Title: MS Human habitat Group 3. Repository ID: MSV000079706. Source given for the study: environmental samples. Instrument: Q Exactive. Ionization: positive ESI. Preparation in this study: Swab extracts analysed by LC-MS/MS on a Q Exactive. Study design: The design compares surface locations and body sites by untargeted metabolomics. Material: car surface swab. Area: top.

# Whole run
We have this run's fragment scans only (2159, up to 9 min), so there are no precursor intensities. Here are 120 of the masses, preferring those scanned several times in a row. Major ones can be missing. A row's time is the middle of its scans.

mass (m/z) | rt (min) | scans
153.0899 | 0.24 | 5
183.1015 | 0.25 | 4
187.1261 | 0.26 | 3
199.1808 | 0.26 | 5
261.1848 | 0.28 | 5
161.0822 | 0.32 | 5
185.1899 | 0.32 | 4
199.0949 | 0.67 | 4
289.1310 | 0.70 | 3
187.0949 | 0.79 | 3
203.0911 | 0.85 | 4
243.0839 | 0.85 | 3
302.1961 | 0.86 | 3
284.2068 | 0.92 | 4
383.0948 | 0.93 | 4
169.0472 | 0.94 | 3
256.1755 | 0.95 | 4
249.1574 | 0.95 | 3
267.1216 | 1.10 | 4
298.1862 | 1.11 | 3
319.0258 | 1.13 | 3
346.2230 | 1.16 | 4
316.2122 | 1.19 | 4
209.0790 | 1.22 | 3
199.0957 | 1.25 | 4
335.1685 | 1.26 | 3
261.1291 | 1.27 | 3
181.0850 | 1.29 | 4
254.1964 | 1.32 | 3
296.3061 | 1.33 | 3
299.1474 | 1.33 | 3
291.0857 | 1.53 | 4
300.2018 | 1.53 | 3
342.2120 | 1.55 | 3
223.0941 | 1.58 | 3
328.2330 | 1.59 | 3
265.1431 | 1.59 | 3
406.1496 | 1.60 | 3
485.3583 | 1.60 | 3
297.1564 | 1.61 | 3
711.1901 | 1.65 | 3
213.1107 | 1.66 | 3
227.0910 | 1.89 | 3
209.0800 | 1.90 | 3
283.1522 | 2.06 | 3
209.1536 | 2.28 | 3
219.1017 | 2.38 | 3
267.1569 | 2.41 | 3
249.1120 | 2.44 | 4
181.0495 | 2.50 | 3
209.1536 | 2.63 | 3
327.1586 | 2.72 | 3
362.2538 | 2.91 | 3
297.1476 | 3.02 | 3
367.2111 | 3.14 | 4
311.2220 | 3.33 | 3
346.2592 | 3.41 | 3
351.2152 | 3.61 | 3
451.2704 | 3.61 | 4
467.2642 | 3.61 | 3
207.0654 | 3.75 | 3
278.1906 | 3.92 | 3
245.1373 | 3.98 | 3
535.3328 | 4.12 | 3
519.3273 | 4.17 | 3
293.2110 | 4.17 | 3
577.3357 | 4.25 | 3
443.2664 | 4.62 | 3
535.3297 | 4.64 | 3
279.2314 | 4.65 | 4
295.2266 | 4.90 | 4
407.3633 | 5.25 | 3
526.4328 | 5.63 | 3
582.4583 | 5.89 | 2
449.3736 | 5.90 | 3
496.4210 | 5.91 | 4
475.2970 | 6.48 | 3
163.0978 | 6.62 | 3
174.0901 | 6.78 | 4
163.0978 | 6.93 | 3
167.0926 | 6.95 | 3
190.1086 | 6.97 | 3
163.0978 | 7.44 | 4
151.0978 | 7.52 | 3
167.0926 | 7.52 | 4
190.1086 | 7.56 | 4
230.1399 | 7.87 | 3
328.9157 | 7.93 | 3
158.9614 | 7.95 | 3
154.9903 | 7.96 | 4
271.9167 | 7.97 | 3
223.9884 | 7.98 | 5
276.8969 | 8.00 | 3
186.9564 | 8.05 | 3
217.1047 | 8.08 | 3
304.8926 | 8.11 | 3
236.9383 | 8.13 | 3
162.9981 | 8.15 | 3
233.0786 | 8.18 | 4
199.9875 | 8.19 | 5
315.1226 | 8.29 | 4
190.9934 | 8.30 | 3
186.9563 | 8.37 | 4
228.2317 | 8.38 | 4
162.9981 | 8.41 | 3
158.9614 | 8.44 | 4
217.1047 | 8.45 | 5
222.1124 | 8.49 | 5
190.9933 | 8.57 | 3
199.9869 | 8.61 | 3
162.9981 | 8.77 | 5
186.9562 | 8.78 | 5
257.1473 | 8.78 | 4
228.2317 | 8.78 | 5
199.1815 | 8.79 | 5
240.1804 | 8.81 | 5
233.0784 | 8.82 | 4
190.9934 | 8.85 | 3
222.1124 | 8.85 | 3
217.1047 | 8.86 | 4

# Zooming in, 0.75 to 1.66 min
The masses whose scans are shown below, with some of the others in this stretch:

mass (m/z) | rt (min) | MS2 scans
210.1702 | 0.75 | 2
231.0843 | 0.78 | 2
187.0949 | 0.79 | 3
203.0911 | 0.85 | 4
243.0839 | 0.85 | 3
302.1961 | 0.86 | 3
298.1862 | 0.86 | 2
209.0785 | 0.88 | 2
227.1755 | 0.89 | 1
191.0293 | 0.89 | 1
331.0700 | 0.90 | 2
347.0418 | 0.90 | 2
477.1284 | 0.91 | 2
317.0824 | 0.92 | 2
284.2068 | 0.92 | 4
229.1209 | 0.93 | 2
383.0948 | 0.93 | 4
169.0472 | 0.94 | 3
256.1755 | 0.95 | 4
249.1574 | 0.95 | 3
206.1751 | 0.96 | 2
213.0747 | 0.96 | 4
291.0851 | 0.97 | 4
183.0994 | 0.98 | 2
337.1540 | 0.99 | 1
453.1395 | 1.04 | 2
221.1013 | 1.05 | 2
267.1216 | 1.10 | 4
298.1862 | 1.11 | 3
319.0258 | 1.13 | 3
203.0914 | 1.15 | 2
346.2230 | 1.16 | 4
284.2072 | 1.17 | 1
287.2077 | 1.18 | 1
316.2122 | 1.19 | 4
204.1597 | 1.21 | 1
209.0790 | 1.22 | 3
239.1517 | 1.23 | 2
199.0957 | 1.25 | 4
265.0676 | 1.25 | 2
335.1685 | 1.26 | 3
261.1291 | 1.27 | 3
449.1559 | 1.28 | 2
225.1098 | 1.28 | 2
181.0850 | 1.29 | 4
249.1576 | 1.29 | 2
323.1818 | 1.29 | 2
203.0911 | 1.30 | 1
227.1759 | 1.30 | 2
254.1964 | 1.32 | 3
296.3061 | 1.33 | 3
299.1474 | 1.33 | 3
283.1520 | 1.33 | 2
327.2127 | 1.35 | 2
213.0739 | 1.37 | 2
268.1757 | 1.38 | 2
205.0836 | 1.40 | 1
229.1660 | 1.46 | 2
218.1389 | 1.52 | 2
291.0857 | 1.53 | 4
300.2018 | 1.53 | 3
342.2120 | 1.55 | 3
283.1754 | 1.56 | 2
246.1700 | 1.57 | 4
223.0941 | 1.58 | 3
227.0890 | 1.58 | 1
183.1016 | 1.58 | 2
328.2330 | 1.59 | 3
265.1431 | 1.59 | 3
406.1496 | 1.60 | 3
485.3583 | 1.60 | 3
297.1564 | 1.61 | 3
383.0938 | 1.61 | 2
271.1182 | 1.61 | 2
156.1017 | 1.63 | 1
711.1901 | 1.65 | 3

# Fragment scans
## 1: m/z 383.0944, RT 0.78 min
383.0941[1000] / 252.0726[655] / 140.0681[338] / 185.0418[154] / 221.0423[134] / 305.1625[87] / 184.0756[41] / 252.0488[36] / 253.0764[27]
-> Ion formula probably C15H20NaO10+.

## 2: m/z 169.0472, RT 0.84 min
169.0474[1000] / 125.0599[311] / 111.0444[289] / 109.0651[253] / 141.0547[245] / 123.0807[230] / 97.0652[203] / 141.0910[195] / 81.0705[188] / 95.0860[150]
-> Ion formula probably C6H10NaO4+. The call may need more than this one scan.

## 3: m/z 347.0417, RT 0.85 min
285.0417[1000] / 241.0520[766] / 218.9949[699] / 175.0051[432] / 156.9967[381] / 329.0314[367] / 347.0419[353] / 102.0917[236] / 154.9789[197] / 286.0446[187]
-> Likely metal adduct ion. (p = 0.59)

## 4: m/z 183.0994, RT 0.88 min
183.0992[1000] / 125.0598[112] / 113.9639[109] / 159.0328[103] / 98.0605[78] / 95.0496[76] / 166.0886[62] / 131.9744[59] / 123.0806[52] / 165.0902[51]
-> Precursor loses H2O to 165.0902. Fragments with one fitting formula: 125.0598 C7H9O2+.

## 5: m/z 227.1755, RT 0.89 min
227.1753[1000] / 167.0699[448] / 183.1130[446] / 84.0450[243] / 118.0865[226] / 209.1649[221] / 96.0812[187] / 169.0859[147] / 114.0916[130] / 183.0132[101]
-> The ion is C12H23N2O2+. (p = 0.93)

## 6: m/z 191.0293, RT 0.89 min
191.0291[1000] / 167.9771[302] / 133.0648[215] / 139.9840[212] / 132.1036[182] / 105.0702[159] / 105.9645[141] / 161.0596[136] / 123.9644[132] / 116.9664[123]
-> Probably not a sample metabolite as such: calcium adduct ion, CaC5H13NO2S+. (p = 0.54)

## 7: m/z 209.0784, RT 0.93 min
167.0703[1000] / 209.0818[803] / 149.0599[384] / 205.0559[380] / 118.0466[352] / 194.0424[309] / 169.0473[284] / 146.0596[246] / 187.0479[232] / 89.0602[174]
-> Fragments with one fitting formula: 89.0602 C4H9O2+. Possible markers: 89.0602 (polyethylene glycol unit).

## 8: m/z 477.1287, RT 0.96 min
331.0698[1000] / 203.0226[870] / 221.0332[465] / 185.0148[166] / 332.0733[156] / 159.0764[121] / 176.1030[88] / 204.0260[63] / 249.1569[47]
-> Likely metal adduct ion. A better scan would help confirm this. (p = 0.67)

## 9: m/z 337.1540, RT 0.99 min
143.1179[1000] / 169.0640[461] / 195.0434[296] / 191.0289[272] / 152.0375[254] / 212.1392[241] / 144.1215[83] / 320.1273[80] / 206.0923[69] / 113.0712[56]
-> Formula only (level 4): C12H24N4O5S, [M+H]+.

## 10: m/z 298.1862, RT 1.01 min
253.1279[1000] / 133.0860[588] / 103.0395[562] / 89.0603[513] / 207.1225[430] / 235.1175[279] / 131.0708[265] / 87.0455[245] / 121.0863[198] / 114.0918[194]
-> Ion formula probably C12H28NO7+. (p = 0.59)

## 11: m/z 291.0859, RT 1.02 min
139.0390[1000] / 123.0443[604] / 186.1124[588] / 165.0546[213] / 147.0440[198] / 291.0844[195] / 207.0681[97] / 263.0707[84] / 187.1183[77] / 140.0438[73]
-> Ion C15H15O6+, likely [M+H]+ of C15H14O6; structure open. A better scan would help confirm this. (p = 0.81).
Chance of each structure for C15H14O6 [M+H]+: epicatechin, Oc1cc(O)c2c(c1)OC(c1ccc(O)c(O)c1)C(O)C2, p=27%; 3`,4,4`,5,7-Pentahydroxyflavan, Oc1cc(O)c2c(c1)OC(c1ccc(O)c(O)c1)CC2O, p=4%; 2-(2,3-dihydroxyphenyl)-3,4-dihydro-2H-chromene-3,5,7-triol, Oc1cc(O)c2c(c1)OC(c1cccc(O)c1O)C(O)C2, p=3%; not listed, p=66%

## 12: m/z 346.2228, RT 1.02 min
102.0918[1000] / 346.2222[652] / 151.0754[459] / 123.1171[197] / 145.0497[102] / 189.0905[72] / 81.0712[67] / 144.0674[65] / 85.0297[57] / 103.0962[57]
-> Ion C17H32NO6+, likely [M+H]+ of C17H31NO6; structure open. A better scan would help confirm this. (p = 0.89).
Chance of each structure for C17H31NO6 [M+H]+: CC1(C)CC(OC(=O)CCC(=O)OCCO)CC(C)(C)N1CCO (in silico), p=13%; CC1(C)CC(OCCOC(=O)CCC(=O)O)CC(C)(C)N1CCO (in silico), p=4%; not listed, p=83%

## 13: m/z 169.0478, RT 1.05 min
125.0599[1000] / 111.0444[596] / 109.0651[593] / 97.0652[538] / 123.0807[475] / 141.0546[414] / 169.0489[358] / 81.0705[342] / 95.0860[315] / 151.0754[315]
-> Ion formula probably C6H10NaO4+. The call may need more than this one scan.

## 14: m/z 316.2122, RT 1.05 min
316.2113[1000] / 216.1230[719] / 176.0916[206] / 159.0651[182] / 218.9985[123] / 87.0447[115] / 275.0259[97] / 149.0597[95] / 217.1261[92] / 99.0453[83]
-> Ion C16H30NO5+, likely [M+H]+ of C16H29NO5; structure open. A better scan would help confirm this. (p = 0.80).
Chance of each structure for C16H29NO5 [M+H]+: COC(=O)CCC(=O)OCCN1C(C)(C)CC(O)CC1(C)C, p=35%; C=C(CC(=O)OC)OOCCN1C(C)(C)CC(O)CC1(C)C, p=4%; not listed, p=61%

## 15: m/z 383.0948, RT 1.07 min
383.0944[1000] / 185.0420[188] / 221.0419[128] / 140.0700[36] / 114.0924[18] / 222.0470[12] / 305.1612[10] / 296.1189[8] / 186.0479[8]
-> Ion C15H20NaO10+, likely [M+Na]+ of C15H20O10; structure open. (p = 0.95).
Chance of each structure for C15H20O10 [M+Na]+: Benzoic acid + 1O, 2MeO, O-Hex, COc1cc(C(=O)OC2OC(CO)C(O)C(O)C2O)cc(OC)c1O, p=11%; Glucosyringic acid, COc1cc(C(=O)O)cc(OC)c1OC1OC(CO)C(O)C(O)C1O, p=10%; COc1cc(C(=O)OC2OC(CO)C(O)C(O)C2O)cc(O)c1OC, p=6%; not listed, p=73%

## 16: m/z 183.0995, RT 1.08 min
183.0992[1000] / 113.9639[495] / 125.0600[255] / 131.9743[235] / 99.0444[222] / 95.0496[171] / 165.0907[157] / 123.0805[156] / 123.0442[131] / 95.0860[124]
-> Fragments with one fitting formula: 125.0600 C7H9O2+, 123.0442 C7H7O2+.

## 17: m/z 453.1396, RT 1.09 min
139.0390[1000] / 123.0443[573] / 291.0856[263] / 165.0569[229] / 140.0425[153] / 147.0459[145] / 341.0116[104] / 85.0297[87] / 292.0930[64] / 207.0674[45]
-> Ion C21H25O11+, likely [M+H]+ of C21H24O11; structure open. A better scan would help confirm this. (p = 0.74).
Chance of each structure for C21H24O11 [M+H]+: Catechin 7-O-glucopyranoside, OCC1OC(Oc2cc(O)c3c(c2)OC(c2ccc(O)c(O)c2)C(O)C3)C(O)C(O)C1O, p=14%; Catechin-5-O-glucoside, OCC1OC(Oc2cc(O)cc3c2CC(O)C(c2ccc(O)c(O)c2)O3)C(O)C(O)C1O, p=9%; Catechin 3-O-glucose, OCC1OC(OC2Cc3c(O)cc(O)cc3OC2c2ccc(O)c(O)c2)C(O)C(O)C1O, p=5%; Catechin 3'-glucoside, OCC1OC(Oc2cc(C3Oc4cc(O)cc(O)c4CC3O)ccc2O)C(O)C(O)C1O, p=3%; Catechin 4'-O-glucopyranoside, OCC1OC(Oc2ccc(C3Oc4cc(O)cc(O)c4CC3O)cc2O)C(O)C(O)C1O, p=3%; not listed, p=66%

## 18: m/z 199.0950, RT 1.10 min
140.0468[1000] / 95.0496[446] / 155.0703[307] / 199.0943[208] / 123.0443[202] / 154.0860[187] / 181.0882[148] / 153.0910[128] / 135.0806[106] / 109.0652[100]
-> Precursor loses CH2O2 to 153.0910. Fragments with one fitting formula: 155.0703 C8H11O3+, 123.0443 C7H7O2+, 109.0652 C7H9O+, 95.0496 C6H7O+.

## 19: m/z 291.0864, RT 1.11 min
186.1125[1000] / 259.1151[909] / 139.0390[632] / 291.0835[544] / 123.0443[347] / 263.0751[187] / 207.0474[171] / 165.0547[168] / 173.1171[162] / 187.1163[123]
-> Probably not a sample metabolite as such: calcium adduct ion, CaC13H19N2OS+. (p = 0.52)

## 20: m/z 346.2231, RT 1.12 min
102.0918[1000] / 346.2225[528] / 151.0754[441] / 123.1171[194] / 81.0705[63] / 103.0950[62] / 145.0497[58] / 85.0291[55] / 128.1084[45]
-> Ion C17H32NO6+, likely [M+H]+ of C17H31NO6; structure open. A better scan would help confirm this. (p = 0.86).
Chance of each structure for C17H31NO6 [M+H]+: CC1(C)CC(OC(=O)CCC(=O)OCCO)CC(C)(C)N1CCO (in silico), p=13%; CC1(C)CC(OCCOC(=O)CCC(=O)O)CC(C)(C)N1CCO (in silico), p=4%; not listed, p=83%

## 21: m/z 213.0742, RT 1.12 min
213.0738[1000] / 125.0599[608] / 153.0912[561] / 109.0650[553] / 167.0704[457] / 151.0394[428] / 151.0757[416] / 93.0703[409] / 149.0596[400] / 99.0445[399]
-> Ion formula probably C8H14NaO5+. The call may need more than this one scan.

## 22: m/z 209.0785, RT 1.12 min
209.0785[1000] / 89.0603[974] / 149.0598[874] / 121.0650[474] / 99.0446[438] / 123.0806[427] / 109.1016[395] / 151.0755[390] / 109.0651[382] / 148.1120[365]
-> Ion C9H14NaO4+, likely [M+Na]+ of C9H14O4; structure open. A better scan would help confirm this. (p = 0.72)

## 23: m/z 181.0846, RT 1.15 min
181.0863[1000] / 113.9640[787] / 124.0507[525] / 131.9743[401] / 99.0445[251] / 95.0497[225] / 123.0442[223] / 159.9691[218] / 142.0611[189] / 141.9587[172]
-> Ion C10H13O3+, likely [M+H]+ of C10H12O3; structure open.

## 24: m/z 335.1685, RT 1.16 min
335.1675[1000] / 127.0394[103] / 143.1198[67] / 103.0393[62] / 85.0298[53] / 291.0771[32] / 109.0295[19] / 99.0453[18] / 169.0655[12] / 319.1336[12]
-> Fragments with one fitting formula: 127.0394 C6H7O3+, 103.0393 C4H7O3+.

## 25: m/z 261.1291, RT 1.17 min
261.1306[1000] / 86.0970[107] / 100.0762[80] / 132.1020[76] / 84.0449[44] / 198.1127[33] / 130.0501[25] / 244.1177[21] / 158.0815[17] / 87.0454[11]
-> Fragments with one fitting formula: 100.0762 C5H10NO+, 86.0970 C5H12N+, 84.0449 C4H6NO+. Possible markers: 86.0970 (leucine or isoleucine immonium), 84.0449 (glutamate or glutamine fragment).

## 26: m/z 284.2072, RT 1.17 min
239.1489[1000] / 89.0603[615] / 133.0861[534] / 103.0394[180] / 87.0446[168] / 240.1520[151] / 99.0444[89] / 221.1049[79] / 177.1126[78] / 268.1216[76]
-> Tentatively 3,6,9,12,15-Pentaoxaheptadecan-1-ol, CCOCCOCCOCCOCCOCCO (C12H26O6, [M+NH4]+). (p = 0.52). Class: Organooxygen compounds.
Chance of each structure for C12H26O6 [M+NH4]+: 3,6,9,12,15-Pentaoxaheptadecan-1-ol, CCOCCOCCOCCOCCOCCO, p=52%; not listed, p=48%

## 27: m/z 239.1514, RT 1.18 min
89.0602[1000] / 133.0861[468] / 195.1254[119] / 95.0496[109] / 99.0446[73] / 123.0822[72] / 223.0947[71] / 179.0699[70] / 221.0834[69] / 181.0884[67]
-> Fragments with one fitting formula: 89.0602 C4H9O2+. Possible markers: 89.0602 (polyethylene glycol unit).

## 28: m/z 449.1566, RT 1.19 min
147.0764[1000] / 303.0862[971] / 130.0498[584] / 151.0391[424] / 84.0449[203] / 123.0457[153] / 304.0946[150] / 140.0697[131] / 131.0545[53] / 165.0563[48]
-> Ion C21H25N2O9+, likely [M+H]+ of C21H24N2O9; structure open. (p = 0.88).
Chance of each structure for C21H24N2O9 [M+H]+: NC(=O)CCC(NCc1c(O)cc(O)c2c1OC(c1ccc(O)c(O)c1)C(O)C2)C(=O)O (in silico), p=15%; not listed, p=85%

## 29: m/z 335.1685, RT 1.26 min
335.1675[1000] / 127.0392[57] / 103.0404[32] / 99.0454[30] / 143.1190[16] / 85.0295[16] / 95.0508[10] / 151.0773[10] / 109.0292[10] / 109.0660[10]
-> Ion formula probably C13H28NaO8+. This ion alone may not settle the call.

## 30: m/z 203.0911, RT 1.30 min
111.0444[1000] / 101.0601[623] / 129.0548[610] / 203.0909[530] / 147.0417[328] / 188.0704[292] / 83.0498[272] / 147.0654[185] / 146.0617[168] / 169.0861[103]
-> The ion is C9H15O5+. (p = 1.00).
Chance of each structure: 6-(2,3-dihydroxypropoxy)-6-oxohexanoic acid, O=C(O)CCCCC(=O)OCC(O)CO as [M+H-H2O]+, p=9%; 6-(oxiran-2-ylmethoxy)-6-oxohexanoic acid, O=C(O)CCCCC(=O)OCC1CO1 as [M+H]+, p=3%; O=C1CCCCC(=O)OCC(O)CO1 as [M+H]+ (in silico), p=3%; not listed, p=85%

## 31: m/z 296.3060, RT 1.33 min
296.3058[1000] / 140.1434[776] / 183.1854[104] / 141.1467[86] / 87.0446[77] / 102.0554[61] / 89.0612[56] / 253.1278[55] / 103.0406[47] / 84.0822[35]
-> The ion is C18H38N3+. (p = 0.98)

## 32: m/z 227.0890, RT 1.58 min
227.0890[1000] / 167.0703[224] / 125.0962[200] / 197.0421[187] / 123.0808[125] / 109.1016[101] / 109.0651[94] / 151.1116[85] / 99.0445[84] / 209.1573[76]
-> Ion C9H16NaO5+, likely [M+Na]+ of C9H16O5; structure open. This ion alone may not settle the call. (p = 0.91)

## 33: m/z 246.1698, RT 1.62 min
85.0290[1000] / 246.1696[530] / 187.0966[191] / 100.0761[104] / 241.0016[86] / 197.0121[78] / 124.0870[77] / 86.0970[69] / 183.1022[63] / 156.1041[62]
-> The ion is C12H24NO4+. (p = 1.00)

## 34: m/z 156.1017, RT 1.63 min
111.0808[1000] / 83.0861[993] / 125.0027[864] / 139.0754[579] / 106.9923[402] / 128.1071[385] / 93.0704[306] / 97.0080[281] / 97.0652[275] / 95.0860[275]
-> Ion C8H14NO2+, likely [M+H]+ of C8H13NO2; structure open. (p = 0.77)

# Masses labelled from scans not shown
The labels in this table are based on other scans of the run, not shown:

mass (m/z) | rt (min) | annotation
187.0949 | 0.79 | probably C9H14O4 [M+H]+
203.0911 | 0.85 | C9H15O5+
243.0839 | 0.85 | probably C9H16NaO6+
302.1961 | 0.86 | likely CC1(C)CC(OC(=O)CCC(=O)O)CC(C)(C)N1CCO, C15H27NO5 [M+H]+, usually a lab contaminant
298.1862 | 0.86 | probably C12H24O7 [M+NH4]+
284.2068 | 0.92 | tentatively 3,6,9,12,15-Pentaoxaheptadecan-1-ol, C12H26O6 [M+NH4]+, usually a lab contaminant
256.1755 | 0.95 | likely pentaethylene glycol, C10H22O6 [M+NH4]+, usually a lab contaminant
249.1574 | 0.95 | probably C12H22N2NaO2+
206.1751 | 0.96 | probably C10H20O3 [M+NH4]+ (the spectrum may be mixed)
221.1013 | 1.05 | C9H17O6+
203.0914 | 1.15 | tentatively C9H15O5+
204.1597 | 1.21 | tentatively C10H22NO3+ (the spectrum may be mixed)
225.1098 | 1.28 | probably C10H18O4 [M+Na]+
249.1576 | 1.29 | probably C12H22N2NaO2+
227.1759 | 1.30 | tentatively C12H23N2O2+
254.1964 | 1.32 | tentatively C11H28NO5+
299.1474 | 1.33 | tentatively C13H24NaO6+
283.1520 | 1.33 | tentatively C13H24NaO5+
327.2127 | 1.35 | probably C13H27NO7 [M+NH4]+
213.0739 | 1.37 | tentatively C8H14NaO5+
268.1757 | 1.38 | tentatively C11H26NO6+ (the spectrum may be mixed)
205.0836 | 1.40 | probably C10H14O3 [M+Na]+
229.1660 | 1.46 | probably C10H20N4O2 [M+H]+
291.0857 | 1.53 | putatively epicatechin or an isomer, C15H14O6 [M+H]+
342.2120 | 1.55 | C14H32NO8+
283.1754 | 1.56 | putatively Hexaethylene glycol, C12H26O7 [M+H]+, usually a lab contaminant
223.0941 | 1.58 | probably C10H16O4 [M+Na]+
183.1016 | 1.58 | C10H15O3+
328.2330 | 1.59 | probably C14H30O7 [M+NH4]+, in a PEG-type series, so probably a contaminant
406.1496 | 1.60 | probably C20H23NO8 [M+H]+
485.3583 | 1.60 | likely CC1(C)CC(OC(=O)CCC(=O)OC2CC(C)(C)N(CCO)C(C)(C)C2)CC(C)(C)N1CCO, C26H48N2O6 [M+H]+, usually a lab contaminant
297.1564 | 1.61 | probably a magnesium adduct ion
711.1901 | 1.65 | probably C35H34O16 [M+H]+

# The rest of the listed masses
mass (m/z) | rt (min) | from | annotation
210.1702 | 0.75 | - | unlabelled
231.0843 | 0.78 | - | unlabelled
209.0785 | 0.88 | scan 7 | unlabelled
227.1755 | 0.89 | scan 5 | C12H23N2O2+
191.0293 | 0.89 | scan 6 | probably a calcium adduct ion
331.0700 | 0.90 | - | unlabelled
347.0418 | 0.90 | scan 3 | probably a metal adduct ion
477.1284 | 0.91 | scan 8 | probably a metal adduct ion
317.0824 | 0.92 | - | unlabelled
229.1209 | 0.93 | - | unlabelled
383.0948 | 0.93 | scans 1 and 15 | probably C15H20O10 [M+Na]+
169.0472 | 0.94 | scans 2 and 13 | tentatively C6H10NaO4+
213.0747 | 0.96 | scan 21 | tentatively C8H14NaO5+
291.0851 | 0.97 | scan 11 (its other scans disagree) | probably C15H14O6 [M+H]+
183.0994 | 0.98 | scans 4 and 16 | unlabelled
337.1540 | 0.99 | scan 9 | probably C12H24N4O5S [M+H]+
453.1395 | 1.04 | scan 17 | probably C21H24O11 [M+H]+
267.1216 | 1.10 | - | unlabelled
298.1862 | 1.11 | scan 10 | tentatively C12H28NO7+
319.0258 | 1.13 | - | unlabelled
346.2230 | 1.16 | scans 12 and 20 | probably C17H31NO6 [M+H]+
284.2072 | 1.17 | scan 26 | tentatively 3,6,9,12,15-Pentaoxaheptadecan-1-ol, C12H26O6 [M+NH4]+, usually a lab contaminant
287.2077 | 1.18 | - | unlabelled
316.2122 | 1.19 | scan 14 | probably C16H29NO5 [M+H]+
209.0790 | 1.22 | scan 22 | probably C9H14O4 [M+Na]+
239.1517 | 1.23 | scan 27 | unlabelled
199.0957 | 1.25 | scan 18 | unlabelled
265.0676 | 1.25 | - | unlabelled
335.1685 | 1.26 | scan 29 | tentatively C13H28NaO8+
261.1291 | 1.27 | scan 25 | unlabelled
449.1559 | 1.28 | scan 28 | probably C21H24N2O9 [M+H]+
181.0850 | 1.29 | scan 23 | probably C10H12O3 [M+H]+
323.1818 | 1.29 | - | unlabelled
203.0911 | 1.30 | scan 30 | C9H15O5+
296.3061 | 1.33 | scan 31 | C18H38N3+
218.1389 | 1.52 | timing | probably [M+NH4]+ of the molecule that gives 223.0941 (C10H16O4)
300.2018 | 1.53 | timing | probably [M+NH4]+ of the molecule that gives 283.1754 (putatively Hexaethylene glycol), usually a lab contaminant
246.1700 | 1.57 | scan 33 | C12H24NO4+
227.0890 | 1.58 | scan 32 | probably C9H16O5 [M+Na]+
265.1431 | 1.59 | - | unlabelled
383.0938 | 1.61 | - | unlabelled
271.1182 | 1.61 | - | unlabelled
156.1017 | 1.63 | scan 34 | probably C8H13NO2 [M+H]+

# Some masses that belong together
- At 1.56 min, 2 masses probably come from one molecule, putatively Hexaethylene glycol (C12H26O7), usually a lab contaminant: 283.1754 [M+H]+ and 300.2018 [M+NH4]+.
- At 1.58 min, 2 masses probably come from one molecule, C10H16O4: 223.0941 [M+Na]+ and 218.1389 [M+NH4]+.